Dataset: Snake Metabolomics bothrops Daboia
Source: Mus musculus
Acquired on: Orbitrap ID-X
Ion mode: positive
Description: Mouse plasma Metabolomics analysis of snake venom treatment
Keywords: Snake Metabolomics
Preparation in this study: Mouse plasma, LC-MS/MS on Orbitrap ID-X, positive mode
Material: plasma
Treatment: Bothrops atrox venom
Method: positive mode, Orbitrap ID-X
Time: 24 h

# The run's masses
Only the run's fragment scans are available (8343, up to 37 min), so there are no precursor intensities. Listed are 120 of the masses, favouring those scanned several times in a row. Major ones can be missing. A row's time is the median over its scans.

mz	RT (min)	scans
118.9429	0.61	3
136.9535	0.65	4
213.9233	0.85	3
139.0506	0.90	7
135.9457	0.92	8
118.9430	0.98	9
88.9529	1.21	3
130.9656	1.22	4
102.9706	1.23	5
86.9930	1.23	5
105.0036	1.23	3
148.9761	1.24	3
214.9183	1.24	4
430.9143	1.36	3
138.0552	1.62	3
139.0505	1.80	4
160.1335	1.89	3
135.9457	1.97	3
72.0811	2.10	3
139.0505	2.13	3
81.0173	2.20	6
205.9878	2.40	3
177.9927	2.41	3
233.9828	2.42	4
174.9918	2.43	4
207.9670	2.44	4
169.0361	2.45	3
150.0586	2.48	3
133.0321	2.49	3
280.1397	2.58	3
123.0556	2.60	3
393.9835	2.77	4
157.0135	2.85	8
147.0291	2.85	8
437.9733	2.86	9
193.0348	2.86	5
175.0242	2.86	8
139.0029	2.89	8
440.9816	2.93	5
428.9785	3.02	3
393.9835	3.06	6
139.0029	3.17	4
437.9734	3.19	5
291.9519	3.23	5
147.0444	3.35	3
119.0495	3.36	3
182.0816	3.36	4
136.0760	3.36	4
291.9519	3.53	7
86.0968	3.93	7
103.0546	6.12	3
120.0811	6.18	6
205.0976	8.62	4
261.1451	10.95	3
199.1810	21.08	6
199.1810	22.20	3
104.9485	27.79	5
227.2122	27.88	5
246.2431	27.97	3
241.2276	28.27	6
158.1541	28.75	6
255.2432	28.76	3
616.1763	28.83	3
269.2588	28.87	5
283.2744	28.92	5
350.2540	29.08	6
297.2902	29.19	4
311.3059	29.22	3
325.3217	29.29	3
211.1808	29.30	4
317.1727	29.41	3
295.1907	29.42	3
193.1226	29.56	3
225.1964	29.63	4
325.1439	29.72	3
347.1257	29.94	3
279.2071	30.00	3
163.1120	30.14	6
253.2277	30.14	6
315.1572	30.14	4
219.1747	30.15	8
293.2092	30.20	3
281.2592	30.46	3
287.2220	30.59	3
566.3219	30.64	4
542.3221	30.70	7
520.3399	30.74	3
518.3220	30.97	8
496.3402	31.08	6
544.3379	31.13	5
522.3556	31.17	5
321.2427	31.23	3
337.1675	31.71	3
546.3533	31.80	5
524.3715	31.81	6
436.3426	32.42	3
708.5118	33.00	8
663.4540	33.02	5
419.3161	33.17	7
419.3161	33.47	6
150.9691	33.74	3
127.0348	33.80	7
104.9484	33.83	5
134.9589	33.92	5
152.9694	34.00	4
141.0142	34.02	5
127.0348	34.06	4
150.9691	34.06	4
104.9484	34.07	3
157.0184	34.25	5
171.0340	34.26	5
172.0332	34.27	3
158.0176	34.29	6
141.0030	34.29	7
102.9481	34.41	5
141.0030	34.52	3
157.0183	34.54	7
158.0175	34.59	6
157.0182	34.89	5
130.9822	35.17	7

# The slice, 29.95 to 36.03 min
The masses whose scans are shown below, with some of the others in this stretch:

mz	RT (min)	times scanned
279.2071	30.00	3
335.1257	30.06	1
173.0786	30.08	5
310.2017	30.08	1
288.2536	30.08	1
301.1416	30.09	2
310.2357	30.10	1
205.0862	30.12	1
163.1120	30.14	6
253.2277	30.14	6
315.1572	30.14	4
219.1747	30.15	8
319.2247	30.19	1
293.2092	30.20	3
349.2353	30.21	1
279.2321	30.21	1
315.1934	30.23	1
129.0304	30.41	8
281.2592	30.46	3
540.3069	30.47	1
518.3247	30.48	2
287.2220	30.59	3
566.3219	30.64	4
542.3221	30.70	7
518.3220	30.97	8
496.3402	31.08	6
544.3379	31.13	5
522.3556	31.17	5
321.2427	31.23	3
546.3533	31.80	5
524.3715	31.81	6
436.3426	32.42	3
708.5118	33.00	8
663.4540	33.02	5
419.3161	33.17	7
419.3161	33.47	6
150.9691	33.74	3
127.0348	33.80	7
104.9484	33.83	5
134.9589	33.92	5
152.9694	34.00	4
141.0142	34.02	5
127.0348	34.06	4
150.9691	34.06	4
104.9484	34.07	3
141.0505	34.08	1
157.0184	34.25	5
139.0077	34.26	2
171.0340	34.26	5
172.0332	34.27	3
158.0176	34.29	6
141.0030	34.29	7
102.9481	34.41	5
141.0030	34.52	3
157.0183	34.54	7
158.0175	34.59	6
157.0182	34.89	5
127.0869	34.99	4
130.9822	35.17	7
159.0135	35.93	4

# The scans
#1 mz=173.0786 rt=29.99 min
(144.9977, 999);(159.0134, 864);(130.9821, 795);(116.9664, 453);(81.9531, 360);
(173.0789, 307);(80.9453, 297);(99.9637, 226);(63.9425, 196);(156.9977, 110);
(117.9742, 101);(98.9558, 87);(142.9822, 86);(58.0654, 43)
Tentative composition C6H14NaO4+. Some main peaks are unassigned, so the spectrum may be mixed.

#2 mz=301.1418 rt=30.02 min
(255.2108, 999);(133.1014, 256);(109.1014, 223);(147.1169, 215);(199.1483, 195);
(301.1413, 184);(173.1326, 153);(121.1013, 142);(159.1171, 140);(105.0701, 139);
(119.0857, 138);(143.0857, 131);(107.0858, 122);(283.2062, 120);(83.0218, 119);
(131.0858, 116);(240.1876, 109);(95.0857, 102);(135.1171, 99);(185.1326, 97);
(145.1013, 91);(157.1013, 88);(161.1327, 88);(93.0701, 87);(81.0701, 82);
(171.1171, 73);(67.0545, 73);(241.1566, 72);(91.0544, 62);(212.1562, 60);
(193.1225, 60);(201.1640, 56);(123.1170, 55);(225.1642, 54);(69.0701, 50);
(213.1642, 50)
Assigned product ions: 133.1014 C10H13+, 109.1014 C8H13+. C16H22NaO4+; most likely C16H22O4 as [M+Na]+. No structure assigned. (p = 0.83)

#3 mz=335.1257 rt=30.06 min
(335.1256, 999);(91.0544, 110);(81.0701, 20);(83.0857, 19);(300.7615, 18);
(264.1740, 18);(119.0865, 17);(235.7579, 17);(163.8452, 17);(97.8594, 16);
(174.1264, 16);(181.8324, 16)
C19H20NaO4+; most likely C19H20O4 as [M+Na]+. No structure assigned. (p = 0.70).
Candidates for C19H20O4 [M+Na]+, with the chance of each: Benzyl butyl phthalate, CCCCOC(=O)c1ccccc1C(=O)OCc1ccccc1, p=0.33; other, p=0.67

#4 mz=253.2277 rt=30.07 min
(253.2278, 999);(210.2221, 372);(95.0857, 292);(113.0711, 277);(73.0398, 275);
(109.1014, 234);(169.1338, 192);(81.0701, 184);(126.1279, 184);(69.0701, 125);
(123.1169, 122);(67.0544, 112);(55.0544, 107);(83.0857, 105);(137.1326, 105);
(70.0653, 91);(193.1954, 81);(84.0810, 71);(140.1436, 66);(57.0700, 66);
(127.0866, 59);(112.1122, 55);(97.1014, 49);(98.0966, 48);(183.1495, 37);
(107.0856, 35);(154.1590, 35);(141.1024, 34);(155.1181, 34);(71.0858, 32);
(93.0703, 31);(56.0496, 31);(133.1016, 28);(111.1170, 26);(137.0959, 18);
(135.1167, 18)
Tentative composition C15H29N2O+. This scan alone may not settle the call. (p = 0.78)

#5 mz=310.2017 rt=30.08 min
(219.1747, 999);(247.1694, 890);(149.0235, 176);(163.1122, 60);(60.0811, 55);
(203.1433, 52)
Peaks explained: 247.1694 C16H23O2+, 219.1747 C15H23O+. C17H28NO4+; most likely C17H24O4 as [M+NH4]+. No structure assigned. (p = 0.74).
Candidates for C17H24O4 [M+NH4]+, with the chance of each: CC(C)(C)c1cc(COC=O)cc(C(C)(C)C)c1OC=O (in silico), p=0.17; other, p=0.83

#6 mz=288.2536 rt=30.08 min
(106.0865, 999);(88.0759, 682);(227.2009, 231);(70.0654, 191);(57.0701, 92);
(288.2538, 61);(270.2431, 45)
Peaks explained: 227.2009 C14H27O2+, 106.0865 C4H12NO2+, 88.0759 C4H10NO+. Putatively Lauryl diethanolamide (C16H33NO3, [M+H]+): CCCCCCCCCCCC(=O)N(CCO)CCO Chain, branch and double-bond positions are not determined. Compound class: Lipids and lipid-like molecules / Fatty Acyls.

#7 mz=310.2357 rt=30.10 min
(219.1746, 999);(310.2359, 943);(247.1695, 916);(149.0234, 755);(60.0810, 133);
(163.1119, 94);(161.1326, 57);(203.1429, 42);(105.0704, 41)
Appears at about the same time as scan 6, and the two masses fit one molecule, C16H33NO3, as [M+H]+ there and [M+Na]+ here. That would make the ion C16H33NNaO3+.

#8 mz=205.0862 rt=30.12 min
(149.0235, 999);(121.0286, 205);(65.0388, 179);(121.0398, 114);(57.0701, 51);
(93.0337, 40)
Assigned ions: 149.0235 C8H5O3+, 121.0286 C7H5O2+, 65.0388 C5H5+. [M+H-H2O]+ of C12H14O4, probably Monobutyl phthalate, CCCCOC(=O)c1ccccc1C(=O)O. (p = 0.70). Likely class: Benzene and substituted derivatives.
Candidates for C12H14O4 [M+H-H2O]+, with the chance of each: Monobutyl phthalate, CCCCOC(=O)c1ccccc1C(=O)O, p=0.70; other, p=0.30

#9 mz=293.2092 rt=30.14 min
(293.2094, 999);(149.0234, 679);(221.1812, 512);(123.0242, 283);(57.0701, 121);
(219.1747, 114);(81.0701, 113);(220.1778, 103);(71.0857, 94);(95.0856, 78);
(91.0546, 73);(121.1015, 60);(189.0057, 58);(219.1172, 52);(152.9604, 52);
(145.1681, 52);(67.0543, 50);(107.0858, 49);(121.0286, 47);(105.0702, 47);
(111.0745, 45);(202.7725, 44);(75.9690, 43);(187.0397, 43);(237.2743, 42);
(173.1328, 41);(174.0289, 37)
Fragment formulas: 219.1747 C15H23O+, 81.0701 C6H9+, 57.0701 C4H9+. Tentative composition C16H30NaO3+.

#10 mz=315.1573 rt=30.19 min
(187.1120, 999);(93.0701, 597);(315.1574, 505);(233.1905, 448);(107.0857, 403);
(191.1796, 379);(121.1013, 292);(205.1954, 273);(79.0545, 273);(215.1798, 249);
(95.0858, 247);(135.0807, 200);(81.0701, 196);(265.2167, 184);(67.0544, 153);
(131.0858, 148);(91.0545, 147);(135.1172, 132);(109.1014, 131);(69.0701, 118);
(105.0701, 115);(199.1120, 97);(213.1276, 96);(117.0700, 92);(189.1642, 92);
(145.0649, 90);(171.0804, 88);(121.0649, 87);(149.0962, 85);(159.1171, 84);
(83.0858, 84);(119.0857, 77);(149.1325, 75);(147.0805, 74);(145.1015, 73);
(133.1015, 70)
Elutes with scan 5, and together they fit one molecule, C17H24O4, as [M+NH4]+ there and [M+Na]+ here. So this ion is probably C17H24NaO4+.

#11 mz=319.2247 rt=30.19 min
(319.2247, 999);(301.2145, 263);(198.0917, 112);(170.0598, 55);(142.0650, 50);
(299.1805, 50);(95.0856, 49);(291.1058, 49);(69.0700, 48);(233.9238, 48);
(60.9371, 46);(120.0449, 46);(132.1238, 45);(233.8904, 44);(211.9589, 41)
Ion formula C18H32NaO3+; adduct and structure open. This scan alone may not settle the call.

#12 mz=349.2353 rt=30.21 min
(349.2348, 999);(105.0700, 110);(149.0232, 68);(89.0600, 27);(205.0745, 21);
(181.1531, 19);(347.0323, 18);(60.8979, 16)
Unknown.

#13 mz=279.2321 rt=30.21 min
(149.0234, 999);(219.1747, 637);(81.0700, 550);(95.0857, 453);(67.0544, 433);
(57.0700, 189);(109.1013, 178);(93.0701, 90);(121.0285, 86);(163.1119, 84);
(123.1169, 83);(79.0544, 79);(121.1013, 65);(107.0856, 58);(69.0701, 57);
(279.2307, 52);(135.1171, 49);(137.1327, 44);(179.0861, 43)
Peaks explained: 219.1747 C15H23O+, 81.0700 C6H9+. Ion formula C18H31O2+; adduct and structure open. (p = 1.00) Likely class: Fatty Acyls.

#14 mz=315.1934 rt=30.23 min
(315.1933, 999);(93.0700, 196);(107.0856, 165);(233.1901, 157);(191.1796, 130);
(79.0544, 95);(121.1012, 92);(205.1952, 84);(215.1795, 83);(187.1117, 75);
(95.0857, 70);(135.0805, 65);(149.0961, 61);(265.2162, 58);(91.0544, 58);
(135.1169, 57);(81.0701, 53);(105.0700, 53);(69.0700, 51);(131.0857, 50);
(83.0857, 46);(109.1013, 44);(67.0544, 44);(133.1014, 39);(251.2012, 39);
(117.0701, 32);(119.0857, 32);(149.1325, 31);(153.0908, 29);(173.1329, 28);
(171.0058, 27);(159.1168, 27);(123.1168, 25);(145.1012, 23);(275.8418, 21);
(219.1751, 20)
Fragment formulas: 233.1901 C16H25O+, 107.0856 C8H11+, 93.0700 C7H9+. Tentative composition C18H28NaO3+. (p = 0.69)

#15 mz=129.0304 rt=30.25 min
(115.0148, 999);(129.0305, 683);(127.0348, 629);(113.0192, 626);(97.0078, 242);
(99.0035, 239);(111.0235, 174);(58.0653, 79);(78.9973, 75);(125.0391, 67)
Probably not a sample metabolite as such: magnesium adduct ion, MgC6H5N2+. (p = 0.94)

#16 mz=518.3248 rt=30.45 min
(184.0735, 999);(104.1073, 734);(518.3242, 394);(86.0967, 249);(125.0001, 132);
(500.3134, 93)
Peaks explained: 184.0735 C5H15NO4P+, 104.1073 C5H14NO+, 86.0967 C5H12N+. LPC 18:3, C26H48NO7P, [M+H]+; lysophosphatidylcholine by its class-specific fragments. The chain is known only by its carbons and double bonds.

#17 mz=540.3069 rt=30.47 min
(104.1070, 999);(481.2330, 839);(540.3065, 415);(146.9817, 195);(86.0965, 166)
Appears at about the same time as scan 16, and the two masses fit one molecule, C26H48NO7P, as [M+H]+ there and [M+Na]+ here. The ion is then C26H48NNaO7P+.

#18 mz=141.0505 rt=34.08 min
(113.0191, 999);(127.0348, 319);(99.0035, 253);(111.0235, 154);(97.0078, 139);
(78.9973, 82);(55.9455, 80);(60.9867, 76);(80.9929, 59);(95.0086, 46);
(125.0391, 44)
Precursor loses C2H4 to 113.0191, C3H6 to 99.0035.

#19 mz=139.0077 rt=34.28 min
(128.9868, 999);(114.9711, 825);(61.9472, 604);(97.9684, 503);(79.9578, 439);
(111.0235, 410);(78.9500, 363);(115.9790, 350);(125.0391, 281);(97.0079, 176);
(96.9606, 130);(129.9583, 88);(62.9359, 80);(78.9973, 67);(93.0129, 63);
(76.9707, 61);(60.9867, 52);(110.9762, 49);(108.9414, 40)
Likely inorganic or metal-containing ion. (p = 0.80)

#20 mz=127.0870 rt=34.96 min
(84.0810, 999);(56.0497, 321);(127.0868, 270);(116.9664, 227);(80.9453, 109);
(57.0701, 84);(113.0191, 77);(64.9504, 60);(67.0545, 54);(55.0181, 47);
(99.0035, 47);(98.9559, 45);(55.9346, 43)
C6H11N2O+; most likely C6H10N2O as [M+H]+. No structure assigned. (p = 0.75).
Candidates for C6H10N2O [M+H]+, with the chance of each: C=CC1NC(=O)NC1C (in silico), p=0.14; 4-ethyl-5,6-dihydro-1H-pyrimidin-2-one, CCC1=NC(=O)NCC1, p=0.11; 5-ethyl-3,4-dihydro-1H-pyrimidin-2-one, CCC1=CNC(=O)NC1, p=0.06; 5,6-dimethyl-3,4-dihydro-1H-pyrimidin-2-one, CC1=C(C)NC(=O)NC1, p=0.04; 3,3a,4,5,6,6a-hexahydro-1H-cyclopenta[d]imidazol-2-one, O=C1NC2CCCC2N1, p=0.03; other, p=0.62

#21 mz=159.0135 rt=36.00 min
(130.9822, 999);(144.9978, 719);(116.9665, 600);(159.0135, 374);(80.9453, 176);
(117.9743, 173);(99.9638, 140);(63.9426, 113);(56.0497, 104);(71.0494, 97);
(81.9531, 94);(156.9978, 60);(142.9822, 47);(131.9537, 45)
Likely inorganic or metal-containing ion. (p = 0.80)

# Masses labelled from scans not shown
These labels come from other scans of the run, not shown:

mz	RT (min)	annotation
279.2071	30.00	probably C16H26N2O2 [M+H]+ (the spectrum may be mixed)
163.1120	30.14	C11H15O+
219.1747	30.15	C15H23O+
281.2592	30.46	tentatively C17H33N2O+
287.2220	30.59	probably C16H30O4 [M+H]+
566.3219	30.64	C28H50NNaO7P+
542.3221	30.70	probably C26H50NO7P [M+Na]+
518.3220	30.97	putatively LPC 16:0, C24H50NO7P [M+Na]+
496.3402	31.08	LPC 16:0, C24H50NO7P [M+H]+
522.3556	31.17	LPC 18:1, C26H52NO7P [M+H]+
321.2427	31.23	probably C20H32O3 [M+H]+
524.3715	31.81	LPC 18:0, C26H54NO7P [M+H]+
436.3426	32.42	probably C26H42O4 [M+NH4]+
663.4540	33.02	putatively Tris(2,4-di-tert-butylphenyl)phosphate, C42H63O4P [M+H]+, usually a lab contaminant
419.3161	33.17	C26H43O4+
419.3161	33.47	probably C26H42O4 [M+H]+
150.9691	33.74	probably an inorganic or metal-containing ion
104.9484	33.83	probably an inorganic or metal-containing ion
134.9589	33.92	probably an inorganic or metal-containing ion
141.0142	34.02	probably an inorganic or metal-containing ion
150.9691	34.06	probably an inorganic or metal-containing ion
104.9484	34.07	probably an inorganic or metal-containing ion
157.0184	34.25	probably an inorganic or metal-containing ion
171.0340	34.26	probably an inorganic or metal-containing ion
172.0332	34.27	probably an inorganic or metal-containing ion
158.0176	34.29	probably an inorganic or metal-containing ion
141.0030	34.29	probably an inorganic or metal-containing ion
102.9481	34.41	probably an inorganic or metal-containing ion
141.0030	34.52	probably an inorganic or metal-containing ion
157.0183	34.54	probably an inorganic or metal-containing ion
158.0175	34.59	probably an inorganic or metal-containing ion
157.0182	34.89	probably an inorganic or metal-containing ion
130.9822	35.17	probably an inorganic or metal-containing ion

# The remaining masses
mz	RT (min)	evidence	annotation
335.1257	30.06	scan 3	probably C19H20O4 [M+Na]+
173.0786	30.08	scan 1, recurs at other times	tentatively C6H14NaO4+ (the spectrum may be mixed) (perhaps background, or a peak's tail)
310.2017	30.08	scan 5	probably C17H24O4 [M+NH4]+
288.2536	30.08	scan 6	putatively Lauryl diethanolamide or an isomer, C16H33NO3 [M+H]+, usually a lab contaminant
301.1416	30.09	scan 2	probably C16H22O4 [M+Na]+
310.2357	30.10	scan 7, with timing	probably [M+Na]+ of the molecule that gives 288.2536 (putatively Lauryl diethanolamide or an isomer), usually a lab contaminant
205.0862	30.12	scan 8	likely Monobutyl phthalate, C12H14O4 [M+H-H2O]+, usually a lab contaminant
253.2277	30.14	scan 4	tentatively C15H29N2O+
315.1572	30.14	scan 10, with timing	probably [M+Na]+ of the molecule that gives 310.2017 (C17H24O4)
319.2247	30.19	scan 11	probably C18H32NaO3+
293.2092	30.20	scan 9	tentatively C16H30NaO3+
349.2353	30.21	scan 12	unknown
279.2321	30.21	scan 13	C18H31O2+
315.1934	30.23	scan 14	tentatively C18H28NaO3+
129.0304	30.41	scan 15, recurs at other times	probably a magnesium adduct ion (perhaps background, or a peak's tail)
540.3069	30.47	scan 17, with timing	probably [M+Na]+ of the molecule that gives 518.3247 (LPC 18:3)
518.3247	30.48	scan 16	LPC 18:3, C26H48NO7P [M+H]+
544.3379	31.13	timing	probably [M+Na]+ of the molecule that gives 522.3556 (LPC 18:1)
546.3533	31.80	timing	probably [M+Na]+ of the molecule that gives 524.3715 (LPC 18:0)
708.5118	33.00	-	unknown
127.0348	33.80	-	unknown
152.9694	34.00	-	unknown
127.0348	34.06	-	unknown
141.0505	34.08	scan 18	unknown
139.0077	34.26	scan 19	probably an inorganic or metal-containing ion
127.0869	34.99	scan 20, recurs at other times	probably C6H10N2O [M+H]+ (perhaps background, or a peak's tail)
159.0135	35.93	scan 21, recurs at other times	probably an inorganic or metal-containing ion (perhaps background, or a peak's tail)

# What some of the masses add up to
- At 30.08 min, 2 masses probably come from one molecule, C17H24O4: 310.2017 [M+NH4]+ and 315.1572 [M+Na]+.
- At 30.08 min, 2 masses probably come from one molecule, putatively Lauryl diethanolamide or an isomer (C16H33NO3), usually a lab contaminant: 288.2536 [M+H]+ and 310.2357 [M+Na]+.
- At 30.48 min, 2 masses probably come from one molecule, LPC 18:3 (C26H48NO7P): 518.3247 [M+H]+ and 540.3069 [M+Na]+.
- At 31.17 min, 2 masses probably come from one molecule, LPC 18:1 (C26H52NO7P): 522.3556 [M+H]+ and 544.3379 [M+Na]+.
- At 31.81 min, 2 masses probably come from one molecule, LPC 18:0 (C26H54NO7P): 524.3715 [M+H]+ and 546.3533 [M+Na]+.